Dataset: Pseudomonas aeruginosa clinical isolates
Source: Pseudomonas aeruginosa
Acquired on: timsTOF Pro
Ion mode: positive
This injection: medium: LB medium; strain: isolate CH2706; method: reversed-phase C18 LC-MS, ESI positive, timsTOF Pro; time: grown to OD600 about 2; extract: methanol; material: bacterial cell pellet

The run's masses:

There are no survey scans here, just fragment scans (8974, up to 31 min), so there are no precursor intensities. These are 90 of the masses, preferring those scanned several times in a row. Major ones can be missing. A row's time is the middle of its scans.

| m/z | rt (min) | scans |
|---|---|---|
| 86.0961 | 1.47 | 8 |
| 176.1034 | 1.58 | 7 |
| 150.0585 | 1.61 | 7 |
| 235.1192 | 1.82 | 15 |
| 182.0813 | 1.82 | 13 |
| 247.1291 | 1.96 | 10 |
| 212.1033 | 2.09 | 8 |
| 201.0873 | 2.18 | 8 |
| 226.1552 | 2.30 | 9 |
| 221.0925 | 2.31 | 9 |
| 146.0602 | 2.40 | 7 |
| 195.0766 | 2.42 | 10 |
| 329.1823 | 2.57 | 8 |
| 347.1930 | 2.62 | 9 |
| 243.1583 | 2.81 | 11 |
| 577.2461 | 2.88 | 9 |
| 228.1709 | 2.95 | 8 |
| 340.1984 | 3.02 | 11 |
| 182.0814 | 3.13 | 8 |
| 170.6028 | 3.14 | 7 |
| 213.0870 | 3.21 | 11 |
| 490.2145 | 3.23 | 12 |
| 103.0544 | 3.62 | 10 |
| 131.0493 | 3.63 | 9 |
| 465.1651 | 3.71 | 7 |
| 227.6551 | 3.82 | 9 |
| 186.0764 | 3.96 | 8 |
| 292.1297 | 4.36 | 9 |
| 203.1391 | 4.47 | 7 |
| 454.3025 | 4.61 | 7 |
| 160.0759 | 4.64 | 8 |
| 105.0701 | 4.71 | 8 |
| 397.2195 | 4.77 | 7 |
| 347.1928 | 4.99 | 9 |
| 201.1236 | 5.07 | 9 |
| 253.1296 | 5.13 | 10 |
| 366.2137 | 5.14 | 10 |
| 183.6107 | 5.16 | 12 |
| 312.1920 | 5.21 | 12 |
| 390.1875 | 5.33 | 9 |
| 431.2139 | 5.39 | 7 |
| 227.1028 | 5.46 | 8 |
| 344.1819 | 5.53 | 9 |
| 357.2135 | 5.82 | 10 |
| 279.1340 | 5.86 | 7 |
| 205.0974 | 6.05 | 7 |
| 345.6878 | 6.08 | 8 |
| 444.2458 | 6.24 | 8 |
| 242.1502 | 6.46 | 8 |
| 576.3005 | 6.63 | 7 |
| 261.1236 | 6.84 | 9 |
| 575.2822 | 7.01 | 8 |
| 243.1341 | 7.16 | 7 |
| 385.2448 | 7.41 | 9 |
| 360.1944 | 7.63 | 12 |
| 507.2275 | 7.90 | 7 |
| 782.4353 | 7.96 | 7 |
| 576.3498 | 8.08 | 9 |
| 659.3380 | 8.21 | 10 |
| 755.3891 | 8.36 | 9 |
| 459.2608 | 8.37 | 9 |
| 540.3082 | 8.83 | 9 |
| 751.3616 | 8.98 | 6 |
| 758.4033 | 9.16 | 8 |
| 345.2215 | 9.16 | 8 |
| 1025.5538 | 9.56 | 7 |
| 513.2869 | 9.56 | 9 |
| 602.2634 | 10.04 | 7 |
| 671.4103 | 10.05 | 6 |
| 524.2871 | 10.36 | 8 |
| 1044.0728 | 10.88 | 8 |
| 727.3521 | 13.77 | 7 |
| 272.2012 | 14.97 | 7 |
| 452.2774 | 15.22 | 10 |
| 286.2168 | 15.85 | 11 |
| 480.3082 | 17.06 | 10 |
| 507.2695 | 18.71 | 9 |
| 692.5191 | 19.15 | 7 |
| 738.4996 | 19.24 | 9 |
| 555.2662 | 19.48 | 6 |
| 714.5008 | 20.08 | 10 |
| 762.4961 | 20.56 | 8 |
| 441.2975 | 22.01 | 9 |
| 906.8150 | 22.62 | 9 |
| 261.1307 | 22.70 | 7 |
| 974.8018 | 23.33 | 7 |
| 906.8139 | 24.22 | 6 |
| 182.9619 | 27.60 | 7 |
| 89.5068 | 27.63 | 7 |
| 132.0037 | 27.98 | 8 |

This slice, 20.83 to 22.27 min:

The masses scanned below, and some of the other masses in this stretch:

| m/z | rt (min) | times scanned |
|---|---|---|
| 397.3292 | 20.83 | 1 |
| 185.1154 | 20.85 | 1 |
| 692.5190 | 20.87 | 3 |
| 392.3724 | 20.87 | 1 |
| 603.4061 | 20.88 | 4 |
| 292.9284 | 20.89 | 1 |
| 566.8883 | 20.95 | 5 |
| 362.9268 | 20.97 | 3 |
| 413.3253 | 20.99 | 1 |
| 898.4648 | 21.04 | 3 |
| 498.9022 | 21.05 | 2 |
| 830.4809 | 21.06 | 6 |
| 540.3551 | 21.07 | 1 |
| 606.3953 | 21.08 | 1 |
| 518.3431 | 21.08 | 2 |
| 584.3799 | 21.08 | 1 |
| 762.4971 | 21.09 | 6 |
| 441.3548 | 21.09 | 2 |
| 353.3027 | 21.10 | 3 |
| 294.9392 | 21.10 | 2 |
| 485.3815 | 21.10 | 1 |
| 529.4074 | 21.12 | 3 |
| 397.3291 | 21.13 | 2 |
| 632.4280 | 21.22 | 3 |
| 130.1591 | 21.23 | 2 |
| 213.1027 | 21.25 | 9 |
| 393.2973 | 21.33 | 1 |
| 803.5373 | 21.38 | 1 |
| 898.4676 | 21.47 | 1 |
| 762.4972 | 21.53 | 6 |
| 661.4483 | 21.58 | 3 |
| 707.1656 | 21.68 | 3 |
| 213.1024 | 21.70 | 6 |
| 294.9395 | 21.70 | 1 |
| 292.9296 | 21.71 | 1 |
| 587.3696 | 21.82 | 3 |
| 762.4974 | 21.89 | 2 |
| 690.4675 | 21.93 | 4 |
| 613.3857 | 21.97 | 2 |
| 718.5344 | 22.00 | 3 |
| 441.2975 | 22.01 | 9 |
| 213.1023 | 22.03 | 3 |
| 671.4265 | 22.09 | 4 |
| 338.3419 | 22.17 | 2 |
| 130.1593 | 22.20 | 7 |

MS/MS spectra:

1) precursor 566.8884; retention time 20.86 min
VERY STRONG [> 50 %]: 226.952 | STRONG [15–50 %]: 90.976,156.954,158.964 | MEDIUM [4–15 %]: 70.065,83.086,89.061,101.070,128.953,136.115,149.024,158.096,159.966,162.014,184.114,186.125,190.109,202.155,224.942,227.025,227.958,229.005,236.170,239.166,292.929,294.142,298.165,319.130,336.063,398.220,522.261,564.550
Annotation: Reads as salt cluster ion. A better scan would help confirm this. Confidence 0.78.

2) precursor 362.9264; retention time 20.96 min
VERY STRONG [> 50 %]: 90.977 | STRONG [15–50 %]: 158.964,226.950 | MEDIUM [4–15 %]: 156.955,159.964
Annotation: Reads as salt cluster ion. Confidence 0.94.

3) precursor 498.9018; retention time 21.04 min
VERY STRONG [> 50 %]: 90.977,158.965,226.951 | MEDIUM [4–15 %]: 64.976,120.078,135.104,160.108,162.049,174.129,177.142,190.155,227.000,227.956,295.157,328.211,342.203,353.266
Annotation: Reads as salt cluster ion. Confidence 0.96.

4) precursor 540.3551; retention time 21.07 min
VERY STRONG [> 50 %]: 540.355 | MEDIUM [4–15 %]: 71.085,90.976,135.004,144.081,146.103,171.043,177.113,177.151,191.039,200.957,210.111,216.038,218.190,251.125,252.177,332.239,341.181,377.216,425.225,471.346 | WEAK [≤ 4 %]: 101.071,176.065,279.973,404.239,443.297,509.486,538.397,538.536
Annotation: Small ions: 144.081 C10H10N+, 101.071 C4H9N2O+, 71.085 C5H11+. No formula scored well. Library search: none.

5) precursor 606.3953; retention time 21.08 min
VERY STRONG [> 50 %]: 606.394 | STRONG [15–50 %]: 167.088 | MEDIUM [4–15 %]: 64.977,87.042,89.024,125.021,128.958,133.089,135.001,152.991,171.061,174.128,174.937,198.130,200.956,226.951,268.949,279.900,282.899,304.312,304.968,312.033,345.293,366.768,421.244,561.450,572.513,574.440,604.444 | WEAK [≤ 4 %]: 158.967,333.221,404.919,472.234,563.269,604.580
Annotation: Small ions: 174.128 C12H16N+, 89.024 C3H5O3+. No formula scored well. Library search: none.

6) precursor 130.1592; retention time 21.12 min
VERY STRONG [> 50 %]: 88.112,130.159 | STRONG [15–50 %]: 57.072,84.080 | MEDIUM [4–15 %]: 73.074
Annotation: Composition C8H20N+; not identified further. Confidence 1.00. Likely class: Organonitrogen compounds.
Fragment ions:
- 88.112 C5H14N+
- 130.159 C8H20N+ (precursor)

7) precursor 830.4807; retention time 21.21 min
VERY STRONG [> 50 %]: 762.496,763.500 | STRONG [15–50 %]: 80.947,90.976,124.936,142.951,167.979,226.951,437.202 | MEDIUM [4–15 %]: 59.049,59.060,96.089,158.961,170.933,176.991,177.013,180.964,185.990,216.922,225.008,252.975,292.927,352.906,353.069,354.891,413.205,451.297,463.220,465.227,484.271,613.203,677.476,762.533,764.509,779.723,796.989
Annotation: Small ions: 59.060 C2H7N2+, 59.049 C3H7O+. No formula scored well. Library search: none.

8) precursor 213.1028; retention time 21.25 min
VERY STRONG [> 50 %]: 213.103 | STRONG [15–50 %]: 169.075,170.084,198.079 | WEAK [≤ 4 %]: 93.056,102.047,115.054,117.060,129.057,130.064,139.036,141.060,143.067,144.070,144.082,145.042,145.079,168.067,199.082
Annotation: [M+H]+, C13H12N2O, COc1ccc2c(c1)[nH]c1c(C)nccc12, Harmine [level 2]. Belongs to Harmala alkaloids.
Fragment ions:
- 115.054 C9H7+
- 170.084 C11H10N2+•
- 198.079 C12H10N2O+•
- 213.103 C13H13N2O+ (precursor)

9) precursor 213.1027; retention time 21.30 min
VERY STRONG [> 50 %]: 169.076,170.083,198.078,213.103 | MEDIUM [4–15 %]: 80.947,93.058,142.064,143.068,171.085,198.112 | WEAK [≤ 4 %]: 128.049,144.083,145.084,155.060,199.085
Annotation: [M+H]+ of Harmine (C13H12N2O); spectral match. c12ccc(OC)cc1[nH]c1c(C)nccc12. Compound class: Harmala alkaloids.
Fragment ions:
- 142.064 C10H8N+
- 155.060 C10H7N2+
- 169.076 C11H9N2+
- 170.083 C11H10N2+•
- 198.078 C12H10N2O+•
- 213.103 C13H13N2O+ (precursor)

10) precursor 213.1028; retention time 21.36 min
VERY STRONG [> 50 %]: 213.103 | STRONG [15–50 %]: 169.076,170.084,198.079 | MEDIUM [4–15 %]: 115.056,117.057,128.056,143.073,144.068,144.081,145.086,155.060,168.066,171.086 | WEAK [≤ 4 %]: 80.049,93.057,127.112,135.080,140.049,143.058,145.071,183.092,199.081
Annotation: Formula C13H12N2O, ion [M+H]+. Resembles Harmine (COc1ccc2c(c1)[nH]c1c(C)nccc12) but not peak for peak; possibly an isomer. Class: Alkaloids and derivatives > Harmala alkaloids.
Fragment ions:
- 143.073 C10H9N+•
- 144.081 C10H10N+
- 155.060 C10H7N2+
- 169.076 C11H9N2+
- 170.084 C11H10N2+•
- 198.079 C12H10N2O+•
- 213.103 C13H13N2O+ (precursor)

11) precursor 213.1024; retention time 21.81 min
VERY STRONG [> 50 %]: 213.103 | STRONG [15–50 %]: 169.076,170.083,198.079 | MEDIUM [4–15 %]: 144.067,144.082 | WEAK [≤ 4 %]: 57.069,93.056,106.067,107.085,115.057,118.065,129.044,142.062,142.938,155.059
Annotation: Level 2: Harmine | C13H12N2O | [M+H]+ | COc1ccc2c(c1)[nH]c1c(C)nccc12. Belongs to Harmala alkaloids.
Fragment ions:
- 118.065 C8H8N+
- 169.076 C11H9N2+
- 170.083 C11H10N2+•
- 198.079 C12H10N2O+•
- 213.103 C13H13N2O+ (precursor)

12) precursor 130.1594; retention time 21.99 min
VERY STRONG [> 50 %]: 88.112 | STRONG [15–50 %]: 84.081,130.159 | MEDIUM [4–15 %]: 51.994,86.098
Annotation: Composition C8H20N+; not identified further. Confidence 1.00. Likely class: Organonitrogen compounds.
Fragment ions:
- 88.112 C5H14N+
- 130.159 C8H20N+ (precursor)

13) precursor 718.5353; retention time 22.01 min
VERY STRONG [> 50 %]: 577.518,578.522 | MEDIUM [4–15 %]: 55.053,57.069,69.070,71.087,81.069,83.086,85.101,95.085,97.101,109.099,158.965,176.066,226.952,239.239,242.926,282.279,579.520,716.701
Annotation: PE 34:1, C39H76NO8P, [M+H]+; phosphatidylethanolamine by its class-specific fragments.
Fragment ions:
- 57.069 C4H9+
- 69.070 C5H9+
- 81.069 C6H9+
- 83.086 C6H11+
- 85.101 C6H13+
- 95.085 C7H11+
- 97.101 C7H13+
- 282.279 C18H36NO+
- 577.518 C37H69O4+

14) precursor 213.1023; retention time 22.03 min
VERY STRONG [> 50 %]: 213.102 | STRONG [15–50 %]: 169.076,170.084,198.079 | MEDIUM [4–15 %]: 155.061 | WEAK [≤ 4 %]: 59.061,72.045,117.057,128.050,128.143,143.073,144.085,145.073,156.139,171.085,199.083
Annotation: Putatively Harmine (C13H12N2O, [M+H]+): COc1ccc2c(c1)[nH]c1c(C)nccc12. Belongs to Harmala alkaloids.
Fragment ions:
- 155.061 C10H7N2+
- 169.076 C11H9N2+
- 170.084 C11H10N2+•
- 198.079 C12H10N2O+•
- 213.102 C13H13N2O+ (precursor)

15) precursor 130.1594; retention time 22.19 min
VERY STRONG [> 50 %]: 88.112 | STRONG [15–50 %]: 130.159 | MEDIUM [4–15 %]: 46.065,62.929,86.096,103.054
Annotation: Composition C8H20N+; not identified further. Confidence 1.00. Likely class: Organonitrogen compounds.
Fragment ions:
- 46.065 C2H8N+
- 86.096 C5H12N+
- 88.112 C5H14N+
- 130.159 C8H20N+ (precursor)

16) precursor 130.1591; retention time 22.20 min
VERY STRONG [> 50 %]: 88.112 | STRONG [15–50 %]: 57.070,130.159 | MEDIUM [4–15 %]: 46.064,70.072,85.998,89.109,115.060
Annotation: Composition C8H20N+; not identified further. Confidence 1.00. Likely class: Organonitrogen compounds.
Fragment ions:
- 57.070 C4H9+
- 88.112 C5H14N+
- 130.159 C8H20N+ (precursor)

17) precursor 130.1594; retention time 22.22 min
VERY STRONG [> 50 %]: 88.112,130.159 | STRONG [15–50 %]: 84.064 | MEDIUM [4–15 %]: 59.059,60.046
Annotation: Composition C8H20N+; not identified further. Confidence 0.92. Likely class: Organonitrogen compounds.
Fragment ions:
- 88.112 C5H14N+
- 130.159 C8H20N+ (precursor)

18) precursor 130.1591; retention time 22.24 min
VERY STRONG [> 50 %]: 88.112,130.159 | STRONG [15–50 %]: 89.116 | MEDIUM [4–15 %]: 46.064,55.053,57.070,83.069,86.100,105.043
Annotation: Composition C8H20N+; not identified further. Confidence 1.00. Likely class: Organonitrogen compounds.
Fragment ions:
- 57.070 C4H9+
- 88.112 C5H14N+
- 130.159 C8H20N+ (precursor)

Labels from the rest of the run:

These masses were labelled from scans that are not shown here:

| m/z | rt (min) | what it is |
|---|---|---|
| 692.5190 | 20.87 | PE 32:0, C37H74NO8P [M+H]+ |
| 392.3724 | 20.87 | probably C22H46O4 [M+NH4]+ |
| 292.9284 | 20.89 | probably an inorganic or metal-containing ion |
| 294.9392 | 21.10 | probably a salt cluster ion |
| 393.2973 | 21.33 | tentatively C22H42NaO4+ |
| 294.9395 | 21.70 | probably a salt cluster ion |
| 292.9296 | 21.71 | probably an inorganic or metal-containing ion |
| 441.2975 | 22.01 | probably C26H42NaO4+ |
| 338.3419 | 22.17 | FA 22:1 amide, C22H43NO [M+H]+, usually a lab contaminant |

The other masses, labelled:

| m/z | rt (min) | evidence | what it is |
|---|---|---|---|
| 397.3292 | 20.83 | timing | probably [M+Na]+ of the molecule that gives 392.3724 (C22H46O4) |
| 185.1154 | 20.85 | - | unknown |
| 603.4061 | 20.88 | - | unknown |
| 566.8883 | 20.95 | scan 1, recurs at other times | probably a salt cluster ion (perhaps background, or a peak's tail) |
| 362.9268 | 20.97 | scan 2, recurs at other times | probably a salt cluster ion (perhaps background, or a peak's tail) |
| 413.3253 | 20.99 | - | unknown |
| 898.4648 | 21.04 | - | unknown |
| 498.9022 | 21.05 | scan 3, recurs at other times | probably a salt cluster ion (perhaps background, or a peak's tail) |
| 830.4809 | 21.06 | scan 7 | unknown |
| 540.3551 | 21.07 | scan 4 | unknown |
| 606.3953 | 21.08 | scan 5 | unknown |
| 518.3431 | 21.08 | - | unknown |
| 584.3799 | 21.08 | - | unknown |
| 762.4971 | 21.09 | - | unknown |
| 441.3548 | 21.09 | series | probably an ethoxylated polymer, in a series 44.026 Da apart in neutral mass |
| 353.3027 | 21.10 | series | probably an ethoxylated polymer, in a series 44.026 Da apart in neutral mass |
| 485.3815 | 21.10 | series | probably an ethoxylated polymer, in a series 44.026 Da apart in neutral mass |
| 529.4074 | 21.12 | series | probably an ethoxylated polymer, in a series 44.026 Da apart in neutral mass |
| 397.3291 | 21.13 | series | probably an ethoxylated polymer, in a series 44.026 Da apart in neutral mass |
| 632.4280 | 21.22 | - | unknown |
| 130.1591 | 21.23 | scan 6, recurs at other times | C8H20N+ (perhaps background, or a peak's tail) |
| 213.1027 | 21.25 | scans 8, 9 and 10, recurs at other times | putatively Harmine, C13H12N2O [M+H]+ (perhaps background, or a peak's tail) |
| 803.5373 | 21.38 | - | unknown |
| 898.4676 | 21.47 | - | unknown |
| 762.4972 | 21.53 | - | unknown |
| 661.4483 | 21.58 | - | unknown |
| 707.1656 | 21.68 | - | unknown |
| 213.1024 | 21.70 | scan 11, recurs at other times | putatively Harmine, C13H12N2O [M+H]+ (perhaps background, or a peak's tail) |
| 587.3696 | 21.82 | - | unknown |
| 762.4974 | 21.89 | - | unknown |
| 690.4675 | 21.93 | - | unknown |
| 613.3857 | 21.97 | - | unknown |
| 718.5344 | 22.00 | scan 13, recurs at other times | PE 34:1, C39H76NO8P [M+H]+ (perhaps background, or a peak's tail) |
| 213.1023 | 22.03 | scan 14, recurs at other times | putatively Harmine, C13H12N2O [M+H]+ (perhaps background, or a peak's tail) |
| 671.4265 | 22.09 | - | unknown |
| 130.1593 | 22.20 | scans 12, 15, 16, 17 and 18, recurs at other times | C8H20N+ (perhaps background, or a peak's tail) |

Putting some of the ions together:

- At 20.87 min, 2 masses probably come from one molecule, C22H46O4: 392.3724 [M+NH4]+ and 397.3292 [M+Na]+.